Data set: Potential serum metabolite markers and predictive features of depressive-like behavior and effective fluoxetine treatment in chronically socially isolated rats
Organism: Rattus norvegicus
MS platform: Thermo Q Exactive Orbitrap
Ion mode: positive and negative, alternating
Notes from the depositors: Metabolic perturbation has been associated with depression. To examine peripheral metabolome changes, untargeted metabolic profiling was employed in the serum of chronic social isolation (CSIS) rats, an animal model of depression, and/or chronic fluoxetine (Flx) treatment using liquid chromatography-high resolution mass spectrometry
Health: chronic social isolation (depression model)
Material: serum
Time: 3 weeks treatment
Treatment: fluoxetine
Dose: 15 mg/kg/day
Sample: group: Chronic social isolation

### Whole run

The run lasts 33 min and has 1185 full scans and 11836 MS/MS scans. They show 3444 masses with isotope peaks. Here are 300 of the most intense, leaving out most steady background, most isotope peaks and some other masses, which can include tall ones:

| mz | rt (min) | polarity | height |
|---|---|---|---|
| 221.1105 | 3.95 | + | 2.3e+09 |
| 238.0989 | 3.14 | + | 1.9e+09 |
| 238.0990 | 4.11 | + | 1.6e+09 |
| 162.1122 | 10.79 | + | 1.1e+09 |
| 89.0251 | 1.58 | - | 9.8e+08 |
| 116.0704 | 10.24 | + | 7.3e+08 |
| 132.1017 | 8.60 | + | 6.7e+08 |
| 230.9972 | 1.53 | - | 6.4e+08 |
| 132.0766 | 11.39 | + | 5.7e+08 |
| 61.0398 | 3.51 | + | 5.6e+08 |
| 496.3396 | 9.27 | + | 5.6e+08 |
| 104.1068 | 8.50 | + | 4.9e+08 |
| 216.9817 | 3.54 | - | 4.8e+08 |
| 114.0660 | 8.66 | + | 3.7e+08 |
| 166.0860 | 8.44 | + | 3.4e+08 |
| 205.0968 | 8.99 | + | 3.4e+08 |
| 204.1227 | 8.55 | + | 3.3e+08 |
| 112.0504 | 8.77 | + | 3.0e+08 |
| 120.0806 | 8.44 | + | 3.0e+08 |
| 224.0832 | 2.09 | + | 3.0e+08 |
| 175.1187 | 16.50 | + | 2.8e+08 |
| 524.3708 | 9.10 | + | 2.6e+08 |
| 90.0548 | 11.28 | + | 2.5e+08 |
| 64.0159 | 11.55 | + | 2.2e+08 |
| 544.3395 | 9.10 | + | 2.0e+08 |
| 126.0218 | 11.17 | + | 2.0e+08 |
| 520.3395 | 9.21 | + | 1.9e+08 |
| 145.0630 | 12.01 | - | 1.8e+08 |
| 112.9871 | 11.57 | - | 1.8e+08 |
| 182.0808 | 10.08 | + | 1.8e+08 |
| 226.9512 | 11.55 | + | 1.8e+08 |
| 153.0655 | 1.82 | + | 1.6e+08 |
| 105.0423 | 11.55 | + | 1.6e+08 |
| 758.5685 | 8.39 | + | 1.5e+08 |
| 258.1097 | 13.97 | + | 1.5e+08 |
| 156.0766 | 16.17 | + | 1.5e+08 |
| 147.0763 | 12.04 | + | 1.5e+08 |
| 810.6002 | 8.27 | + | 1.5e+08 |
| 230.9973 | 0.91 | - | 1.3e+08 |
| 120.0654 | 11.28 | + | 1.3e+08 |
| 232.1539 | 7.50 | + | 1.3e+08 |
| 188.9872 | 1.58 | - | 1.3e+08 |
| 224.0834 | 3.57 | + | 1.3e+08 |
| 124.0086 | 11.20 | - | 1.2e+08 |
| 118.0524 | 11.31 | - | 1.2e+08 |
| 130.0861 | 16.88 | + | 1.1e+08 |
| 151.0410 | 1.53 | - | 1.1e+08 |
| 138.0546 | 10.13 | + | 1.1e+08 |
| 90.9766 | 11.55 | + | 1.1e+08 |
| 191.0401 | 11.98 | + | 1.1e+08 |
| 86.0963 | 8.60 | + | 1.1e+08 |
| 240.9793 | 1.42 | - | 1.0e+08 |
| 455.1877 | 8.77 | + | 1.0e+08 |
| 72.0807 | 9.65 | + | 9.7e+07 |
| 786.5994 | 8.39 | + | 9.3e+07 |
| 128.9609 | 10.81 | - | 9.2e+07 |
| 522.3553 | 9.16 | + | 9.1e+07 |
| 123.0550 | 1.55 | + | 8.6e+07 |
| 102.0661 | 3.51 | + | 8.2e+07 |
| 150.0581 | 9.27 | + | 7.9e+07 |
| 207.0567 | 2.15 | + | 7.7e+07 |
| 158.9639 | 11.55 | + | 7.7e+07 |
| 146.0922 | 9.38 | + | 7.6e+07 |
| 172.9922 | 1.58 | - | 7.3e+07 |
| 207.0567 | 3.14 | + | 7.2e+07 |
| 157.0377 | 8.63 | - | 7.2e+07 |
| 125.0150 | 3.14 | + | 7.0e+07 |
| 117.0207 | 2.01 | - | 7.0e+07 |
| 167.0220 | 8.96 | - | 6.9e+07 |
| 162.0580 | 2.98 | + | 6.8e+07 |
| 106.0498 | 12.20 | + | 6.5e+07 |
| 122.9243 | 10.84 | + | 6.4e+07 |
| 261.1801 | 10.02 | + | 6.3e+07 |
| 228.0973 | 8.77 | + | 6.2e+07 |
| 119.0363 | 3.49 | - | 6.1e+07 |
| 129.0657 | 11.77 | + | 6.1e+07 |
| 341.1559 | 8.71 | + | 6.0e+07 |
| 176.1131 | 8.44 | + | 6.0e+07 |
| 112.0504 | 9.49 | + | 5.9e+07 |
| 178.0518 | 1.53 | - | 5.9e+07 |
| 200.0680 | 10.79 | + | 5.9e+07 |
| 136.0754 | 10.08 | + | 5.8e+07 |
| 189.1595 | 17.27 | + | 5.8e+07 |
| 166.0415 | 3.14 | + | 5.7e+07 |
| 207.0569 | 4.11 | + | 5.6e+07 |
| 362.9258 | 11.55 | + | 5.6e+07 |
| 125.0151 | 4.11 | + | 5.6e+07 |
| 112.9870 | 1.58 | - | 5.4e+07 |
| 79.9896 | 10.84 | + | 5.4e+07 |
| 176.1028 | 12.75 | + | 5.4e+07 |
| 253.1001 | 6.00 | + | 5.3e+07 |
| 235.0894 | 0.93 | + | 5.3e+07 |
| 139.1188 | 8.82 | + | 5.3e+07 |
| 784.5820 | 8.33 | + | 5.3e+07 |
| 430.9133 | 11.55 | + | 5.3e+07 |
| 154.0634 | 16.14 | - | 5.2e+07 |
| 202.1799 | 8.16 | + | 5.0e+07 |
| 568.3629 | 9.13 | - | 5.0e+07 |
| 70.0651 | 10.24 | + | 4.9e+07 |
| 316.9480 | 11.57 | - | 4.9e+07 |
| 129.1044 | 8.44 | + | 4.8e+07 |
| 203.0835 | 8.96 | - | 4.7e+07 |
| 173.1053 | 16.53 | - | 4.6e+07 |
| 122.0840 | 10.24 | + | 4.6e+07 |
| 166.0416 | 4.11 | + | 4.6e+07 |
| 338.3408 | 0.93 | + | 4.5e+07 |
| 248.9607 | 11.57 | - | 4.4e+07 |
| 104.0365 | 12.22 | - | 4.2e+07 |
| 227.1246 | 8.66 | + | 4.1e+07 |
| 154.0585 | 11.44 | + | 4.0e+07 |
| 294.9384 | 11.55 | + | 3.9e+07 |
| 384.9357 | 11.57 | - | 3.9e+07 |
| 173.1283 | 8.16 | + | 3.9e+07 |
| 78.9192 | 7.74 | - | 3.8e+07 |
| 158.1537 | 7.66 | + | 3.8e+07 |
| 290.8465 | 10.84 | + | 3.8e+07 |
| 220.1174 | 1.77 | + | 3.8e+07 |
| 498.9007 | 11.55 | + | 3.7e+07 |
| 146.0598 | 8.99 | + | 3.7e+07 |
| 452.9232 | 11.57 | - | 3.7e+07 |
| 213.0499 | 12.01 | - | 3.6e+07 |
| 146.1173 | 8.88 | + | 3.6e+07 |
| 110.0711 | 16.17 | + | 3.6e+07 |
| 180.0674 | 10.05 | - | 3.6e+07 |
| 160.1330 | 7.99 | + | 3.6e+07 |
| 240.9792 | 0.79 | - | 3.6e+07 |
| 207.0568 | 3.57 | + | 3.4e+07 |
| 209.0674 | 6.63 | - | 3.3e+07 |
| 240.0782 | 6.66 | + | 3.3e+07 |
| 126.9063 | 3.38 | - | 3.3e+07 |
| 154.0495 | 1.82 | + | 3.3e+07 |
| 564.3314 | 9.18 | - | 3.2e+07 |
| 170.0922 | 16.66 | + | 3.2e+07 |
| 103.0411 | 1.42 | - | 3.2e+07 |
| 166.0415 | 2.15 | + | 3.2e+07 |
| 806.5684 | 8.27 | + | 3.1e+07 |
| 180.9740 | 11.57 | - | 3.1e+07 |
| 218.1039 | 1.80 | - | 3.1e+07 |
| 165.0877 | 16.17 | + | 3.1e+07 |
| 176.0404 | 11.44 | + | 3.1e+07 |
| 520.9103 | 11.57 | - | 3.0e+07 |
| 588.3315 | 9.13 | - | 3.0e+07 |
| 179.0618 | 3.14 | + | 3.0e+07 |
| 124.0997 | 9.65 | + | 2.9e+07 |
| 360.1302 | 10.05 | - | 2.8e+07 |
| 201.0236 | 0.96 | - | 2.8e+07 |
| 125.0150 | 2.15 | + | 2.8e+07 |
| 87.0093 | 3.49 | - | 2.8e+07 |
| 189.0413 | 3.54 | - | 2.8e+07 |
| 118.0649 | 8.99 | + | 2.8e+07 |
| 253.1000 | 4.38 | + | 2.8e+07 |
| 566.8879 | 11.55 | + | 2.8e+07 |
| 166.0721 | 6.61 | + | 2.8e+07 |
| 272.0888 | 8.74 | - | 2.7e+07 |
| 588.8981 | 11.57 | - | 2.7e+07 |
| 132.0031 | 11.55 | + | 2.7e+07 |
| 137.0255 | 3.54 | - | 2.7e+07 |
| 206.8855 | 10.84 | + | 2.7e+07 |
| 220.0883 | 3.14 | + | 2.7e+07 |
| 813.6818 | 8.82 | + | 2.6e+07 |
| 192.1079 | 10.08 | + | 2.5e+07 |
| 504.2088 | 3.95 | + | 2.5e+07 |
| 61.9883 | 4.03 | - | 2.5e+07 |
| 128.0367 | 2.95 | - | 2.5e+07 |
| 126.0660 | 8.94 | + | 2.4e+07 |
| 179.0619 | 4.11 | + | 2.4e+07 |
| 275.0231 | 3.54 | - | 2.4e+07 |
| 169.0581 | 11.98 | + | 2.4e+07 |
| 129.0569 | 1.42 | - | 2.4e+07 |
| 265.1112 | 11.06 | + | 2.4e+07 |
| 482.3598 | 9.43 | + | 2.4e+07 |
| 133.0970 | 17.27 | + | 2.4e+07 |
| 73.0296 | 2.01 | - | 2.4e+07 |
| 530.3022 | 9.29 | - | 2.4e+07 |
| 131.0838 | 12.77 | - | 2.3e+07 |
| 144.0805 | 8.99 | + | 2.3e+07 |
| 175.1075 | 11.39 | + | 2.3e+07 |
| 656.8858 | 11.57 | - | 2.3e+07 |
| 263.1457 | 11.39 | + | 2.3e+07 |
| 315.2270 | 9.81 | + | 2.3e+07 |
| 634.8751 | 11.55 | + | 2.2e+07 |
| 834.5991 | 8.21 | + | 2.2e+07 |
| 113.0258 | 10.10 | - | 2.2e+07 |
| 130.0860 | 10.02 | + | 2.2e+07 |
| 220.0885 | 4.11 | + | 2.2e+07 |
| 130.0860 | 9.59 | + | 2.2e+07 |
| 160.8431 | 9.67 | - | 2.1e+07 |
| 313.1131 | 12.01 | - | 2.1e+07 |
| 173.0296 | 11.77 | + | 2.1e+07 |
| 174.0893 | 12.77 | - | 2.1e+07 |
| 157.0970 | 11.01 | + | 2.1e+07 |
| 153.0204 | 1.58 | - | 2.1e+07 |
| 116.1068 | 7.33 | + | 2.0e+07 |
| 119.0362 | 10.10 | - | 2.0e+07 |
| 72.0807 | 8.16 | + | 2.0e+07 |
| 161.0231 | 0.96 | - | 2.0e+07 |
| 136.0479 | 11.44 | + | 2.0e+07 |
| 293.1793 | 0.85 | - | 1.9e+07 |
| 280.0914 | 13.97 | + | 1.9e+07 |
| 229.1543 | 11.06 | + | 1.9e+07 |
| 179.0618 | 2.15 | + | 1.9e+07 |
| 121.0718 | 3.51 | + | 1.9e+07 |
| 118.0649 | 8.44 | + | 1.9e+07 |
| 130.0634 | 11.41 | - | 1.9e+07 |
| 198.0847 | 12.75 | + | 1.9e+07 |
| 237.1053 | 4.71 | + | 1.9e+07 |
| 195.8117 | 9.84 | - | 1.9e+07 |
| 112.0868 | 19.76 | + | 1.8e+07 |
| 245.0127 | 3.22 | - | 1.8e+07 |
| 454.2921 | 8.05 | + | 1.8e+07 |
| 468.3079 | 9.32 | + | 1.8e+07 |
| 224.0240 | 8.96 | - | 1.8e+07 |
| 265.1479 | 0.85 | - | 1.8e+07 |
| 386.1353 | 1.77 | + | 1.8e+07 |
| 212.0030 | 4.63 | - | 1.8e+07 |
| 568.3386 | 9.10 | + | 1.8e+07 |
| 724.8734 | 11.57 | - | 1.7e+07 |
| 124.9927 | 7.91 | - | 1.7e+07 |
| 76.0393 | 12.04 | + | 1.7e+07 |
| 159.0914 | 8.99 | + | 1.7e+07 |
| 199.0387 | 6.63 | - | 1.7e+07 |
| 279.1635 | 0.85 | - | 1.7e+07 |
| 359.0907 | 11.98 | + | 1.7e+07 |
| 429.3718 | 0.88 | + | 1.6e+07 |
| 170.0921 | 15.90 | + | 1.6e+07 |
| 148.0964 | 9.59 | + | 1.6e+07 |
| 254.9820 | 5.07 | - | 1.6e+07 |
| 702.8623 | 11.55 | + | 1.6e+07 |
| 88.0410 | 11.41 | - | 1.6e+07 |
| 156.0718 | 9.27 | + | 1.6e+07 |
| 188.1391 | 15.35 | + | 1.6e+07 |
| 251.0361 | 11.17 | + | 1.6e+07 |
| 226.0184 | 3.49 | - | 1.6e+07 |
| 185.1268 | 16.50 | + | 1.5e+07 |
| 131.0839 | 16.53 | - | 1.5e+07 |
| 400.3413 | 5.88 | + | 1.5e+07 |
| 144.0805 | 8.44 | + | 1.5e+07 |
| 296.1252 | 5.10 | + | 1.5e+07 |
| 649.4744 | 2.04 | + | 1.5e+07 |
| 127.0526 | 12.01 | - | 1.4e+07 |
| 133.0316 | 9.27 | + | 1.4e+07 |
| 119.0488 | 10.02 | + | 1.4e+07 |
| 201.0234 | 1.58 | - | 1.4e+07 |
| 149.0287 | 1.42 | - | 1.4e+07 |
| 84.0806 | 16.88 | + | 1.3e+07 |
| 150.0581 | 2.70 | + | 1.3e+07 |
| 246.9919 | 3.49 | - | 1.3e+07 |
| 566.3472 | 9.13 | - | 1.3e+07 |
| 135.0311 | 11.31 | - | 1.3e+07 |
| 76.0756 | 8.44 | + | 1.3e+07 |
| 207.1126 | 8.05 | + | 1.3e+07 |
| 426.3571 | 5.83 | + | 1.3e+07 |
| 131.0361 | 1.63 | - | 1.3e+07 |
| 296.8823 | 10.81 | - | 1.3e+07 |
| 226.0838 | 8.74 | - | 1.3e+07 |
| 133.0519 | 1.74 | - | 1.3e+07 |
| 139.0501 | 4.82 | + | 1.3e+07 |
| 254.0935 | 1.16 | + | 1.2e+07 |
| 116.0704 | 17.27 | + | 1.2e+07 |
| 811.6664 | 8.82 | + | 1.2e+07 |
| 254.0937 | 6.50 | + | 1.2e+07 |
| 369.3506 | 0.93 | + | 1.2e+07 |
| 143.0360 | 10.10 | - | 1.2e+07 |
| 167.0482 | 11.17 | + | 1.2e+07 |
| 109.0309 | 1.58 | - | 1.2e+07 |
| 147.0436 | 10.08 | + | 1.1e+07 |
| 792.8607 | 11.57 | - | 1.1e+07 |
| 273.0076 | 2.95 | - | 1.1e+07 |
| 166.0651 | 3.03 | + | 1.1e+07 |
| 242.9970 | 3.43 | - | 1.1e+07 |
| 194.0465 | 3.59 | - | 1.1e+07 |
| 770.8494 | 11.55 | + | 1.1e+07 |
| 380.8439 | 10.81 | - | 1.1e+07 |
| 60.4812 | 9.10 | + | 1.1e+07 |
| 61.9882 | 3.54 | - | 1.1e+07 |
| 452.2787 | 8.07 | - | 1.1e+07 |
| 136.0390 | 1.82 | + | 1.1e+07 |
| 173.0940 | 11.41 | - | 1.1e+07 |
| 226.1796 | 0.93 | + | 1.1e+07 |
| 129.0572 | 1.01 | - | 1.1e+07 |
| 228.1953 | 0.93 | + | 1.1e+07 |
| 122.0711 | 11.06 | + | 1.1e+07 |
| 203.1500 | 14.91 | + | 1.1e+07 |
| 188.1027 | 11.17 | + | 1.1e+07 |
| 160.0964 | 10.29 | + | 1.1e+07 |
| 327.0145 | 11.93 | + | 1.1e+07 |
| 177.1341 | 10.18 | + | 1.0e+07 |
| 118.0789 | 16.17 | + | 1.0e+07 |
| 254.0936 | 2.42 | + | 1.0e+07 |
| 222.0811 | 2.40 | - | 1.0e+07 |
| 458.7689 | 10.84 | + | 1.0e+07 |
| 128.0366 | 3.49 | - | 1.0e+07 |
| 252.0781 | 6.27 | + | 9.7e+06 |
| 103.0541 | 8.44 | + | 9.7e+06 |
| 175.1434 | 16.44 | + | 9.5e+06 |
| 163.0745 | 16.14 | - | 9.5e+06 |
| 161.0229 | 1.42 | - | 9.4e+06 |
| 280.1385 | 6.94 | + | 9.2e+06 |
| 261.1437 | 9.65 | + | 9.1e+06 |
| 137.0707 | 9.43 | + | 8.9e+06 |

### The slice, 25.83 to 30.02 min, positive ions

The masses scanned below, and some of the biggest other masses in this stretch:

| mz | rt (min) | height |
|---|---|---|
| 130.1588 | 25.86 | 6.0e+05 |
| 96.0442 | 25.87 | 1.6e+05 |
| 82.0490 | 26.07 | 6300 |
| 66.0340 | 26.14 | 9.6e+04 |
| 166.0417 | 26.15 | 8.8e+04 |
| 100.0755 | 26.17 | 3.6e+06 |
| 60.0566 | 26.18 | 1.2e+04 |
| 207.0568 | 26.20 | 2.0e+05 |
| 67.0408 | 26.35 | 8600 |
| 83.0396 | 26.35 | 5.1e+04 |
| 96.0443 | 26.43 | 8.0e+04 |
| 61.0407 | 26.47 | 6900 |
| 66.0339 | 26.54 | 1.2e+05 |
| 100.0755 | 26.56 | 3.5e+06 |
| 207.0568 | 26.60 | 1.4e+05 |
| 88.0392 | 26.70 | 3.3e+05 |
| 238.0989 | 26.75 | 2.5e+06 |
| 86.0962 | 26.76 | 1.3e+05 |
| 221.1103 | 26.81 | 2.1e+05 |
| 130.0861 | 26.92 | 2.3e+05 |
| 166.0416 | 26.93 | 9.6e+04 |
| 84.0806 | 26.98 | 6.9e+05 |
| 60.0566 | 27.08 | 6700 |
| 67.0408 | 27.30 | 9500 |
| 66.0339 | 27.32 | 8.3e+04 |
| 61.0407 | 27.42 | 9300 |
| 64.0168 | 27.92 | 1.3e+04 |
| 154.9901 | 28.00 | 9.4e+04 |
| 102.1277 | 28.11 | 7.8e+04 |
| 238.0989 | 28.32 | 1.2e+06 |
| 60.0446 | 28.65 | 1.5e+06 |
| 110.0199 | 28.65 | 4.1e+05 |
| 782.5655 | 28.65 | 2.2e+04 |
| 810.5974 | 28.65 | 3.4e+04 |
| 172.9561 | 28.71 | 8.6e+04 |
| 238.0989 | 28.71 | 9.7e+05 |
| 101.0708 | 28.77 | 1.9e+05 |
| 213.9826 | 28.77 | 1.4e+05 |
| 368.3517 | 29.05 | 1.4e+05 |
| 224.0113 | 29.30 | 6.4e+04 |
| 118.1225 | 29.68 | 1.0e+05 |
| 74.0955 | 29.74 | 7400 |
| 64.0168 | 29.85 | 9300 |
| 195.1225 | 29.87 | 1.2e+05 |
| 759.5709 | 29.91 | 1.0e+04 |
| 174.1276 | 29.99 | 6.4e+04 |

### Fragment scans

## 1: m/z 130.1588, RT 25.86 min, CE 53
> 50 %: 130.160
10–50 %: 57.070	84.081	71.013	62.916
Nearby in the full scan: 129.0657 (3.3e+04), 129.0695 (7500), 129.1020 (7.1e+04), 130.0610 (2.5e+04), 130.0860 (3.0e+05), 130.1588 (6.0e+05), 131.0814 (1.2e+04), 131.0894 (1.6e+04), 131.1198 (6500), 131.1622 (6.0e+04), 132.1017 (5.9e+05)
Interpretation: Ion formula C8H20N+; adduct and structure open.

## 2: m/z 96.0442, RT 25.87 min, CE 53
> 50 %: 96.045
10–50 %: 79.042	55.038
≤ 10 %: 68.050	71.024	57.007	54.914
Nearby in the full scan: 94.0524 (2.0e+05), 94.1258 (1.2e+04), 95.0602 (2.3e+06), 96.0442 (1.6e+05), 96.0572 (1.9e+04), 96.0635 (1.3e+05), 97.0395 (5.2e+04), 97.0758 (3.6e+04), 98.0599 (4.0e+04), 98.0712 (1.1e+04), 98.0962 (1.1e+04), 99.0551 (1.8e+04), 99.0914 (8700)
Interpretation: Ion formula C5H6NO+; adduct and structure open. This scan alone may not settle the call.

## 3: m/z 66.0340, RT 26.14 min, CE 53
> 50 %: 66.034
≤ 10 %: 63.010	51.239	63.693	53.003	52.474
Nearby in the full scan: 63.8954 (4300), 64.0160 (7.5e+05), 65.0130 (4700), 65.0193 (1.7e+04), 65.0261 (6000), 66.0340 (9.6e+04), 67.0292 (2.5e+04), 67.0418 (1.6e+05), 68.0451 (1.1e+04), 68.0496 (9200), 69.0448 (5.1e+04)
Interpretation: Best ion formula, uncertain: C4H4N+. This ion alone may not settle the call.

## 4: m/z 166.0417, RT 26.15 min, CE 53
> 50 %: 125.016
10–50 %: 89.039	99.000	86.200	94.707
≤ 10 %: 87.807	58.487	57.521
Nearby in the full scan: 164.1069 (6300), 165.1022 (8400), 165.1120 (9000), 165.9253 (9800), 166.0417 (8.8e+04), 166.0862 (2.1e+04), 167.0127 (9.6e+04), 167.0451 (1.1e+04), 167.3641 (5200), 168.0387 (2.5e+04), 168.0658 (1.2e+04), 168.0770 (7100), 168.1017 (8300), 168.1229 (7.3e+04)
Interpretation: Ion formula C9H9ClN+; adduct and structure open. Class: Benzene and substituted derivatives.
Annotated peaks:
125.016 C7H6Cl+ (C2H3N lost)
99.000 C5H4Cl+ (C4H5N lost)
89.039 C7H5+ (C2H4ClN lost)

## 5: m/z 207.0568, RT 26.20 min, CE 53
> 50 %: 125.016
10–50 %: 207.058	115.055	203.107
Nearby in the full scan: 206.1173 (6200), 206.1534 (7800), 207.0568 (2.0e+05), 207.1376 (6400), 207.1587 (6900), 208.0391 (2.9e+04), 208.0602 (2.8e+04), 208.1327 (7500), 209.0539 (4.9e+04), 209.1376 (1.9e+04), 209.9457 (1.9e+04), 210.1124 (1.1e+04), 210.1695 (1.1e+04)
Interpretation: Ion formula C12H12ClO+; adduct and structure open. This scan alone may not settle the call.
Annotated peaks:
207.058 C12H12ClO+ (precursor)
125.016 C7H6Cl+ (C5H6O lost)
115.055 C9H7+ (C3H5ClO lost)

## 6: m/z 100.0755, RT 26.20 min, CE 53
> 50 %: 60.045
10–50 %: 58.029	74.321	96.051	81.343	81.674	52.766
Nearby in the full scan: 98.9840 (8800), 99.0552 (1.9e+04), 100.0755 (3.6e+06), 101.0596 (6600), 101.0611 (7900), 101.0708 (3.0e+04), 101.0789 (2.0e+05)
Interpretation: Ion formula C5H10NO+; adduct and structure open.
Annotated peaks:
60.045 C2H6NO+ (C3H4 lost)
58.029 C2H4NO+ (C3H6 lost)

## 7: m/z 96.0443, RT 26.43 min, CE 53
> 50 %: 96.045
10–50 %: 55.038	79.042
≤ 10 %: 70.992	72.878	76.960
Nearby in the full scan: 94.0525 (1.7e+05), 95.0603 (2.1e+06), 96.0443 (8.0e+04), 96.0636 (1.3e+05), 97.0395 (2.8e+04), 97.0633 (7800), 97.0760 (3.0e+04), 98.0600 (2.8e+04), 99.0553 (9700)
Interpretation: Ion C5H6NO+, likely [M+H]+ of C5H5NO; structure open. The spectrum may be mixed.

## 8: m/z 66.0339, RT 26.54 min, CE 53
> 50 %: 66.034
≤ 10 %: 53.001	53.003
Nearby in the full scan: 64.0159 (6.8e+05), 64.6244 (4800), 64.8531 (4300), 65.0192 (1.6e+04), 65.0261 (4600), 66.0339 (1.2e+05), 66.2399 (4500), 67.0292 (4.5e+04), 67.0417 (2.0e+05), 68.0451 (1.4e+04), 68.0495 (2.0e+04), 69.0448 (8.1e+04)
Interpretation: Best ion formula, uncertain: C4H4N+. This ion alone may not settle the call.

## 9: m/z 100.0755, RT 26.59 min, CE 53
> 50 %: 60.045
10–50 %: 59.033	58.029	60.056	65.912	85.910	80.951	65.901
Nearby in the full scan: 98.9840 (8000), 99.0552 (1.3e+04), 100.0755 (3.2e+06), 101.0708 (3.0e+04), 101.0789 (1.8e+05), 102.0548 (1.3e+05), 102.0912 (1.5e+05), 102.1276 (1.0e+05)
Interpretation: Ion formula C5H10NO+; adduct and structure open.
Annotated peaks:
60.045 C2H6NO+ (C3H4 lost)
58.029 C2H4NO+ (C3H6 lost)

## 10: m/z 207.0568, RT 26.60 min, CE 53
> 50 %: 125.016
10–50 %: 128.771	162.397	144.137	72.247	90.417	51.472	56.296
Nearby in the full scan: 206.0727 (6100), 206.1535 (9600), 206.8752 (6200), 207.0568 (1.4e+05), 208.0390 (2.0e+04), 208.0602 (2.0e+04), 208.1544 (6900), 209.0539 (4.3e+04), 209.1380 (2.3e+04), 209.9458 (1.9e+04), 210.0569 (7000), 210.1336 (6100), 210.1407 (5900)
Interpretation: Ion formula C12H12ClO+; adduct and structure open. This scan alone may not settle the call. Some main peaks are unassigned, so the spectrum may be mixed.

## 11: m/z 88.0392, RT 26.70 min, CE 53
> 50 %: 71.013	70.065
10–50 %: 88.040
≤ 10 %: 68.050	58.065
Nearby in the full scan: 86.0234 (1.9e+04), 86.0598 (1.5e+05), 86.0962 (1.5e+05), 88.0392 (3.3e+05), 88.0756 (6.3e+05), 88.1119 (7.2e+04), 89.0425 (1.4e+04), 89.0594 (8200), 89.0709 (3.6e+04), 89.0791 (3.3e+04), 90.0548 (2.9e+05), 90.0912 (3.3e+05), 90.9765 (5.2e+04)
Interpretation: Ion formula C3H6NO2+; adduct and structure open.
Annotated peaks:
88.040 C3H6NO2+ (precursor)
71.013 C3H3O2+ (NH3 lost)

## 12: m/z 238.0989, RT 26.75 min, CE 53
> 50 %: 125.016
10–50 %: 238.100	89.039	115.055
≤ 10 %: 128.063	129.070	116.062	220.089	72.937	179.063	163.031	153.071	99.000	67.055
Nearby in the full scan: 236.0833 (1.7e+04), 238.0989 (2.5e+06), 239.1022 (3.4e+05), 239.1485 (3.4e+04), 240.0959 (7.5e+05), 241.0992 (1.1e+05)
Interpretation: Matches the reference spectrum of Ketamine. Formula C13H16ClNO, ion [M+H]+, structure Clc1ccccc1C1(NC)CCCCC1=O.
Annotated peaks:
238.100 C13H17ClNO+ (precursor)
163.031 C10H8Cl+ (C3H9NO lost)
129.070 C10H9+
125.016 C7H6Cl+ chlorobenzyl
115.055 C9H7+
99.000 C5H4Cl+
89.039 C7H5+
67.055 C5H7+

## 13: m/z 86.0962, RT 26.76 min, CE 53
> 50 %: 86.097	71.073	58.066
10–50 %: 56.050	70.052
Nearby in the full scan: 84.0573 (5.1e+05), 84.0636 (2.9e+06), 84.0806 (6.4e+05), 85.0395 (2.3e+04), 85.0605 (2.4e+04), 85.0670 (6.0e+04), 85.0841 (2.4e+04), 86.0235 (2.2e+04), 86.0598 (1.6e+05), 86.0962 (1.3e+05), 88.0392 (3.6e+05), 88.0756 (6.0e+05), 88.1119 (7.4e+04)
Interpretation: Ion formula C5H12N+; adduct and structure open. Class: Organonitrogen compounds.
Annotated peaks:
86.097 C5H12N+ (precursor)
58.066 C3H8N+ (C2H4 lost)
56.050 C3H6N+ (C2H6 lost)

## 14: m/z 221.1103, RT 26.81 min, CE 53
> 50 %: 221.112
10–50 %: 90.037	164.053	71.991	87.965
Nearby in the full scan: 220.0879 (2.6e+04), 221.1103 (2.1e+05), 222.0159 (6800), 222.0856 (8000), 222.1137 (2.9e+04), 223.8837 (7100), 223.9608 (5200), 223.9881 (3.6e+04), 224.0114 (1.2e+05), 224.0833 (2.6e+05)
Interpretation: Xylazine, Cc1cccc(C)c1NC1=NCCCS1 or a close isomer (C12H16N2S, [M+H]+). Class: Benzene and substituted derivatives.
Annotated peaks:
221.112 C12H17N2S+ (precursor)
164.053 C9H10NS+ (C3H7N lost)
90.037 C3H8NS+
71.991 C2H2NS+
Ranked candidates for C12H16N2S [M+H]+:
46% Xylazine, Cc1cccc(C)c1NC1=NCCCS1
54% not listed

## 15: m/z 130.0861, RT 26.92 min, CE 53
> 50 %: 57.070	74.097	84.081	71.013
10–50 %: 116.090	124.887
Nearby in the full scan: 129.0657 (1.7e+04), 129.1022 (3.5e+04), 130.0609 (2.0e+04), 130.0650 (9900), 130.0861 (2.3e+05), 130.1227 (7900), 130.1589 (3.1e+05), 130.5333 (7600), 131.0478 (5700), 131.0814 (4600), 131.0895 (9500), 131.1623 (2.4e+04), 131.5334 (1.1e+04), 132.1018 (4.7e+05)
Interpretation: Ion C6H12NO2+, likely [M+H]+ of C6H11NO2; structure open.
Annotated peaks:
84.081 C5H10N+ (CH2O2 lost)
74.097 C4H12N+ (C2O2 lost)
71.013 C3H3O2+ (C3H9N lost)
57.070 C4H9+ (C2H3NO2 lost)
Ranked candidates for C6H11NO2 [M+H]+:
21% Pipecolic acid, O=C(O)C1CCCCN1
3% 2-imino-4-methylpentanoic acid, CC(C)CC(=N)C(=O)O
76% not listed

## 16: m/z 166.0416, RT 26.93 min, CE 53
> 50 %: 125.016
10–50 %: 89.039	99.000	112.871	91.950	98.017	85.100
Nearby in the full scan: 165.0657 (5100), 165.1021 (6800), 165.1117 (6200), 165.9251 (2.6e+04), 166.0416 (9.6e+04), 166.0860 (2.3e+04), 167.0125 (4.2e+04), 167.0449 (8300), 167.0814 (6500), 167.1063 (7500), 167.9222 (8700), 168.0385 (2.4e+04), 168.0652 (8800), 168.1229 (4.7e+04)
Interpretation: Ion formula C9H9ClN+; adduct and structure open. Class: Benzene and substituted derivatives.
Annotated peaks:
125.016 C7H6Cl+ (C2H3N lost)
99.000 C5H4Cl+ (C4H5N lost)
89.039 C7H5+ (C2H4ClN lost)

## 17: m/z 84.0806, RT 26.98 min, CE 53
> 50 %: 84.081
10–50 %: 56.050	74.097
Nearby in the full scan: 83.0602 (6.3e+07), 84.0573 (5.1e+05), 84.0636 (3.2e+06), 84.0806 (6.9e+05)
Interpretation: Ion formula C5H10N+; adduct and structure open.
Annotated peaks:
84.081 C5H10N+ (precursor)
56.050 C3H6N+ (C2H4 lost)
Ranked candidates for C5H11NO [M+H-H2O]+:
17% N-Butylformamide, CCCCNC=O
3% Diethylformamide, CCN(C=O)CC
80% not listed

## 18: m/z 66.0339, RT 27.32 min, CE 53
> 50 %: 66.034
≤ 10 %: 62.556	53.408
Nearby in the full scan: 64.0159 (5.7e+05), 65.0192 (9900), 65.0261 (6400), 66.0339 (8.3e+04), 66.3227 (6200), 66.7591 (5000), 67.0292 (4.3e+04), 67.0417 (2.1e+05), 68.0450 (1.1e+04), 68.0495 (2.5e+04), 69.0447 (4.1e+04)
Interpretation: Best ion formula, uncertain: C4H4N+. This ion alone may not settle the call.

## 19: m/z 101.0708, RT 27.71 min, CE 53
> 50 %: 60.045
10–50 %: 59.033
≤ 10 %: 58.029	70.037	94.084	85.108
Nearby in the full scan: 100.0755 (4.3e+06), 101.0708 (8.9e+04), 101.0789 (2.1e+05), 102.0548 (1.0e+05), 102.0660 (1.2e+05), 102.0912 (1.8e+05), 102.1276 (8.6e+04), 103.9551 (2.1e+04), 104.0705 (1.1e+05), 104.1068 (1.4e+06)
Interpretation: Formula candidates: C4H9N2O+, score 0.32. The spectrum may be mixed.

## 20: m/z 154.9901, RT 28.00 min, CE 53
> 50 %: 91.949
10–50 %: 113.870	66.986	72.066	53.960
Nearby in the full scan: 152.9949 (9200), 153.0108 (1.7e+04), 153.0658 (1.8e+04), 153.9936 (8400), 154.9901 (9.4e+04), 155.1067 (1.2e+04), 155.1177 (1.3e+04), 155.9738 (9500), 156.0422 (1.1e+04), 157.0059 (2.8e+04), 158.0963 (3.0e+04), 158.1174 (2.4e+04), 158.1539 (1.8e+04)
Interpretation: Likely inorganic or metal-containing ion.

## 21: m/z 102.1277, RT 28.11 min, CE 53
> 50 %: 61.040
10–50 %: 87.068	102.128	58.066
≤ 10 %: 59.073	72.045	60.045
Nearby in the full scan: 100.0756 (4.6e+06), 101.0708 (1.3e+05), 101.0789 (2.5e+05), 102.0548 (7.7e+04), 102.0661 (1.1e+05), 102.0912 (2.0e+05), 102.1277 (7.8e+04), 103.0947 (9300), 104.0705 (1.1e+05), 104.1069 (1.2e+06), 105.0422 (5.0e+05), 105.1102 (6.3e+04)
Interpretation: Ion C6H16N+, likely [M+H]+ of C6H15N; structure open. Some main peaks are unassigned, so the spectrum may be mixed. The spectrum may be mixed.

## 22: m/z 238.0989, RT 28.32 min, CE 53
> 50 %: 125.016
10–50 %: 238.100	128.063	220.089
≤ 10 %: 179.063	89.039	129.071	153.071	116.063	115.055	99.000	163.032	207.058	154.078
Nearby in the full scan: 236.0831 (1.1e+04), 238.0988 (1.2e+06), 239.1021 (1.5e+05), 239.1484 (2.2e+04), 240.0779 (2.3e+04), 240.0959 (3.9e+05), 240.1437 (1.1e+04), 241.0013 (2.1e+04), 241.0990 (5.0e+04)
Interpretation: [M+H]+ of C13H16ClNO, probably Ketamine, CNC1(c2ccccc2Cl)CCCCC1=O. Class: Benzene and substituted derivatives.
Annotated peaks:
238.100 C13H17ClNO+ (precursor)
220.089 C13H15ClN+ (H2O lost)
207.058 C12H12ClO+ (CH5N lost)
179.063 C11H12Cl+ (C2H5NO lost)
163.032 C10H8Cl+ (C3H9NO lost)
129.071 C10H9+
128.063 C10H8+•
125.016 C7H6Cl+ chlorobenzyl
115.055 C9H7+
99.000 C5H4Cl+
89.039 C7H5+
Ranked candidates for C13H16ClNO [M+H]+:
85% Ketamine, CNC1(c2ccccc2Cl)CCCCC1=O
4% 1-(2-chlorophenyl)-2-methyliminocyclohexan-1-ol, CN=C1CCCCC1(O)c1ccccc1Cl
11% not listed

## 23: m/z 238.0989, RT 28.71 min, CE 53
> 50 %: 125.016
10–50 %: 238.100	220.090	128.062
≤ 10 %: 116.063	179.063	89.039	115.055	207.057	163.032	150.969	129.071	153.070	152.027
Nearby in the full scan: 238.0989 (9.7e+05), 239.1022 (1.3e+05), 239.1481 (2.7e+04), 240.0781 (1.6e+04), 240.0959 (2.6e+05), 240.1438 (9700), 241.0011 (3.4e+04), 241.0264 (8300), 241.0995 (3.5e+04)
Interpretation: [M+H]+ of C13H16ClNO, probably Ketamine, CNC1(c2ccccc2Cl)CCCCC1=O.
Annotated peaks:
238.100 C13H17ClNO+ (precursor)
220.090 C13H15ClN+ (H2O lost)
179.063 C11H12Cl+ (C2H5NO lost)
163.032 C10H8Cl+ (C3H9NO lost)
152.027 C8H7ClN+ (C5H10O lost)
129.071 C10H9+
128.062 C10H8+•
125.016 C7H6Cl+ chlorobenzyl
115.055 C9H7+
89.039 C7H5+
Ranked candidates for C13H16ClNO [M+H]+:
86% Ketamine, CNC1(c2ccccc2Cl)CCCCC1=O
4% 1-(2-chlorophenyl)-2-methyliminocyclohexan-1-ol, CN=C1CCCCC1(O)c1ccccc1Cl
10% not listed

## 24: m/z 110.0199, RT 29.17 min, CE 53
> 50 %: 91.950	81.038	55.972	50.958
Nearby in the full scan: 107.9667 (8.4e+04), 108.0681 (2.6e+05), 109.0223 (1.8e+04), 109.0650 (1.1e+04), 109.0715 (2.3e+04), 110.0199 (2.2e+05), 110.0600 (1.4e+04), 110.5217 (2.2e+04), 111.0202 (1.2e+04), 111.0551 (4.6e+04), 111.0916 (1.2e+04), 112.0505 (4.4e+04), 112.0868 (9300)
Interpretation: Likely inorganic or metal-containing ion.

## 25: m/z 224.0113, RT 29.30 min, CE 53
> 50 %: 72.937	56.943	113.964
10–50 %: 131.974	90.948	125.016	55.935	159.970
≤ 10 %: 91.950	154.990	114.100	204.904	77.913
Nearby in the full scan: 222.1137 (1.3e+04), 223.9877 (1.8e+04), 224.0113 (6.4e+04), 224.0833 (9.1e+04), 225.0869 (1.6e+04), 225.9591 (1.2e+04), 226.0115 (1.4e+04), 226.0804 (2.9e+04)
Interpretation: Likely inorganic or metal-containing ion. The spectrum may be mixed.

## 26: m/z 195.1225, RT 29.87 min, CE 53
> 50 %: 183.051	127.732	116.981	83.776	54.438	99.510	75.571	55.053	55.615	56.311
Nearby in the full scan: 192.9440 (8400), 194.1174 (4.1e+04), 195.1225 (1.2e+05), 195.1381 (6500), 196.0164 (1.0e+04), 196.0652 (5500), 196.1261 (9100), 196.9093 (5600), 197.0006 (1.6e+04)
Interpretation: Best ion formula, uncertain: C8H19O5+. Some main peaks are unassigned, so the spectrum may be mixed.

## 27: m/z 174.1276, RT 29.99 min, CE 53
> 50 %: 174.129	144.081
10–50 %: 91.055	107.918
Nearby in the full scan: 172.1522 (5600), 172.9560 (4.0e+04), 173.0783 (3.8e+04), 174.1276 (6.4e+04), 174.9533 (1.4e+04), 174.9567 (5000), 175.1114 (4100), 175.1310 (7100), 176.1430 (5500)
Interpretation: Ion C12H16N+, likely [M+H]+ of C12H15N; structure open.
Annotated peaks:
174.129 C12H16N+ (precursor)
144.081 C10H10N+ (C2H6 lost)
91.055 C7H7+ (C5H9N lost)
Ranked candidates for C12H15N [M+H]+:
27% C#CCNC(C)Cc1ccccc1
73% not listed

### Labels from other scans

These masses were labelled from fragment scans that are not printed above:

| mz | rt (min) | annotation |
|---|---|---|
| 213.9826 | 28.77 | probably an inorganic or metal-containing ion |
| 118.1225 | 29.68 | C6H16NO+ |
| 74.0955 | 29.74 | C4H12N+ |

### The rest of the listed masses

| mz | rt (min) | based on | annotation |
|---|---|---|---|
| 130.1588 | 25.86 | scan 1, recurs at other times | probably C8H20N+ (perhaps background, or a peak's tail) |
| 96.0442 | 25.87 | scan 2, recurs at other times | probably C5H6NO+ (perhaps background, or a peak's tail) |
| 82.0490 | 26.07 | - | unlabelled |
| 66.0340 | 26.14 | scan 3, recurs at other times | tentatively C4H4N+ (perhaps background, or a peak's tail) |
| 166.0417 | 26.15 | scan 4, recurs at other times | C9H9ClN+ (perhaps background, or a peak's tail) |
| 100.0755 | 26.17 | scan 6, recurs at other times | C5H10NO+ (perhaps background, or a peak's tail) |
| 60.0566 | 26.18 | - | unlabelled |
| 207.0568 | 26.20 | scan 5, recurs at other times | probably C12H12ClO+ (perhaps background, or a peak's tail) |
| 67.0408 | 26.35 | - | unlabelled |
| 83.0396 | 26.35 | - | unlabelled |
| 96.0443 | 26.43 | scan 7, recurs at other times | probably C5H5NO [M+H]+ (the spectrum may be mixed) (perhaps background, or a peak's tail) |
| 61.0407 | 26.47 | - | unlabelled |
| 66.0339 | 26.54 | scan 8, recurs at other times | tentatively C4H4N+ (perhaps background, or a peak's tail) |
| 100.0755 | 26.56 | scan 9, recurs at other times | C5H10NO+ (perhaps background, or a peak's tail) |
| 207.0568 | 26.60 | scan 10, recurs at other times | probably C12H12ClO+ (the spectrum may be mixed) (perhaps background, or a peak's tail) |
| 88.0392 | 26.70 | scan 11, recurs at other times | C3H6NO2+ (perhaps background, or a peak's tail) |
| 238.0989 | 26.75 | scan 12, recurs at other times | putatively Ketamine, C13H16ClNO [M+H]+ (perhaps background, or a peak's tail) |
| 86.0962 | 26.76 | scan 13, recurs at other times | C5H12N+ (perhaps background, or a peak's tail) |
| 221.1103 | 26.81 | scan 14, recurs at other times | Xylazine or an isomer, C12H16N2S [M+H]+ (perhaps background, or a peak's tail) |
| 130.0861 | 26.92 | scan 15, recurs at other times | probably C6H11NO2 [M+H]+ (perhaps background, or a peak's tail) |
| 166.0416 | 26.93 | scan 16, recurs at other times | C9H9ClN+ (perhaps background, or a peak's tail) |
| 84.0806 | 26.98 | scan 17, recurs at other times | C5H10N+ (perhaps background, or a peak's tail) |
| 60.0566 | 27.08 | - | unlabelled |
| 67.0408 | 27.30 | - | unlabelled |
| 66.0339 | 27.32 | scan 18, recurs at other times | tentatively C4H4N+ (perhaps background, or a peak's tail) |
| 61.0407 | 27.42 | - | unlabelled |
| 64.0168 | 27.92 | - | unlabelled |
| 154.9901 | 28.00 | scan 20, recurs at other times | probably an inorganic or metal-containing ion (perhaps background, or a peak's tail) |
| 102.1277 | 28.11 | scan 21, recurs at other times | probably C6H15N [M+H]+ (the spectrum may be mixed) (perhaps background, or a peak's tail) |
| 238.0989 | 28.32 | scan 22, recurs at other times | likely Ketamine, C13H16ClNO [M+H]+ (perhaps background, or a peak's tail) |
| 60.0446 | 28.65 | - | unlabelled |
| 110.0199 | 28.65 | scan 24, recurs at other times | probably an inorganic or metal-containing ion (perhaps background, or a peak's tail) |
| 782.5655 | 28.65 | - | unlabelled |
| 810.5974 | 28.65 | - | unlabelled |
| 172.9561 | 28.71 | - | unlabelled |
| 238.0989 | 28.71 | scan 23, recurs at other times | likely Ketamine, C13H16ClNO [M+H]+ (perhaps background, or a peak's tail) |
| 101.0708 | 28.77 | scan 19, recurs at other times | unlabelled (perhaps background, or a peak's tail) |
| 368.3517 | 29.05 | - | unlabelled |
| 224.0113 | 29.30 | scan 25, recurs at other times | probably an inorganic or metal-containing ion (perhaps background, or a peak's tail) |
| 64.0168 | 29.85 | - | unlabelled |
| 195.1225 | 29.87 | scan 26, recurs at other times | tentatively C8H19O5+ (the spectrum may be mixed) (perhaps background, or a peak's tail) |
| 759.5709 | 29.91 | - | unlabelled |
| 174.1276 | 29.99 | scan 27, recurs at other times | probably C12H15N [M+H]+ (perhaps background, or a peak's tail) |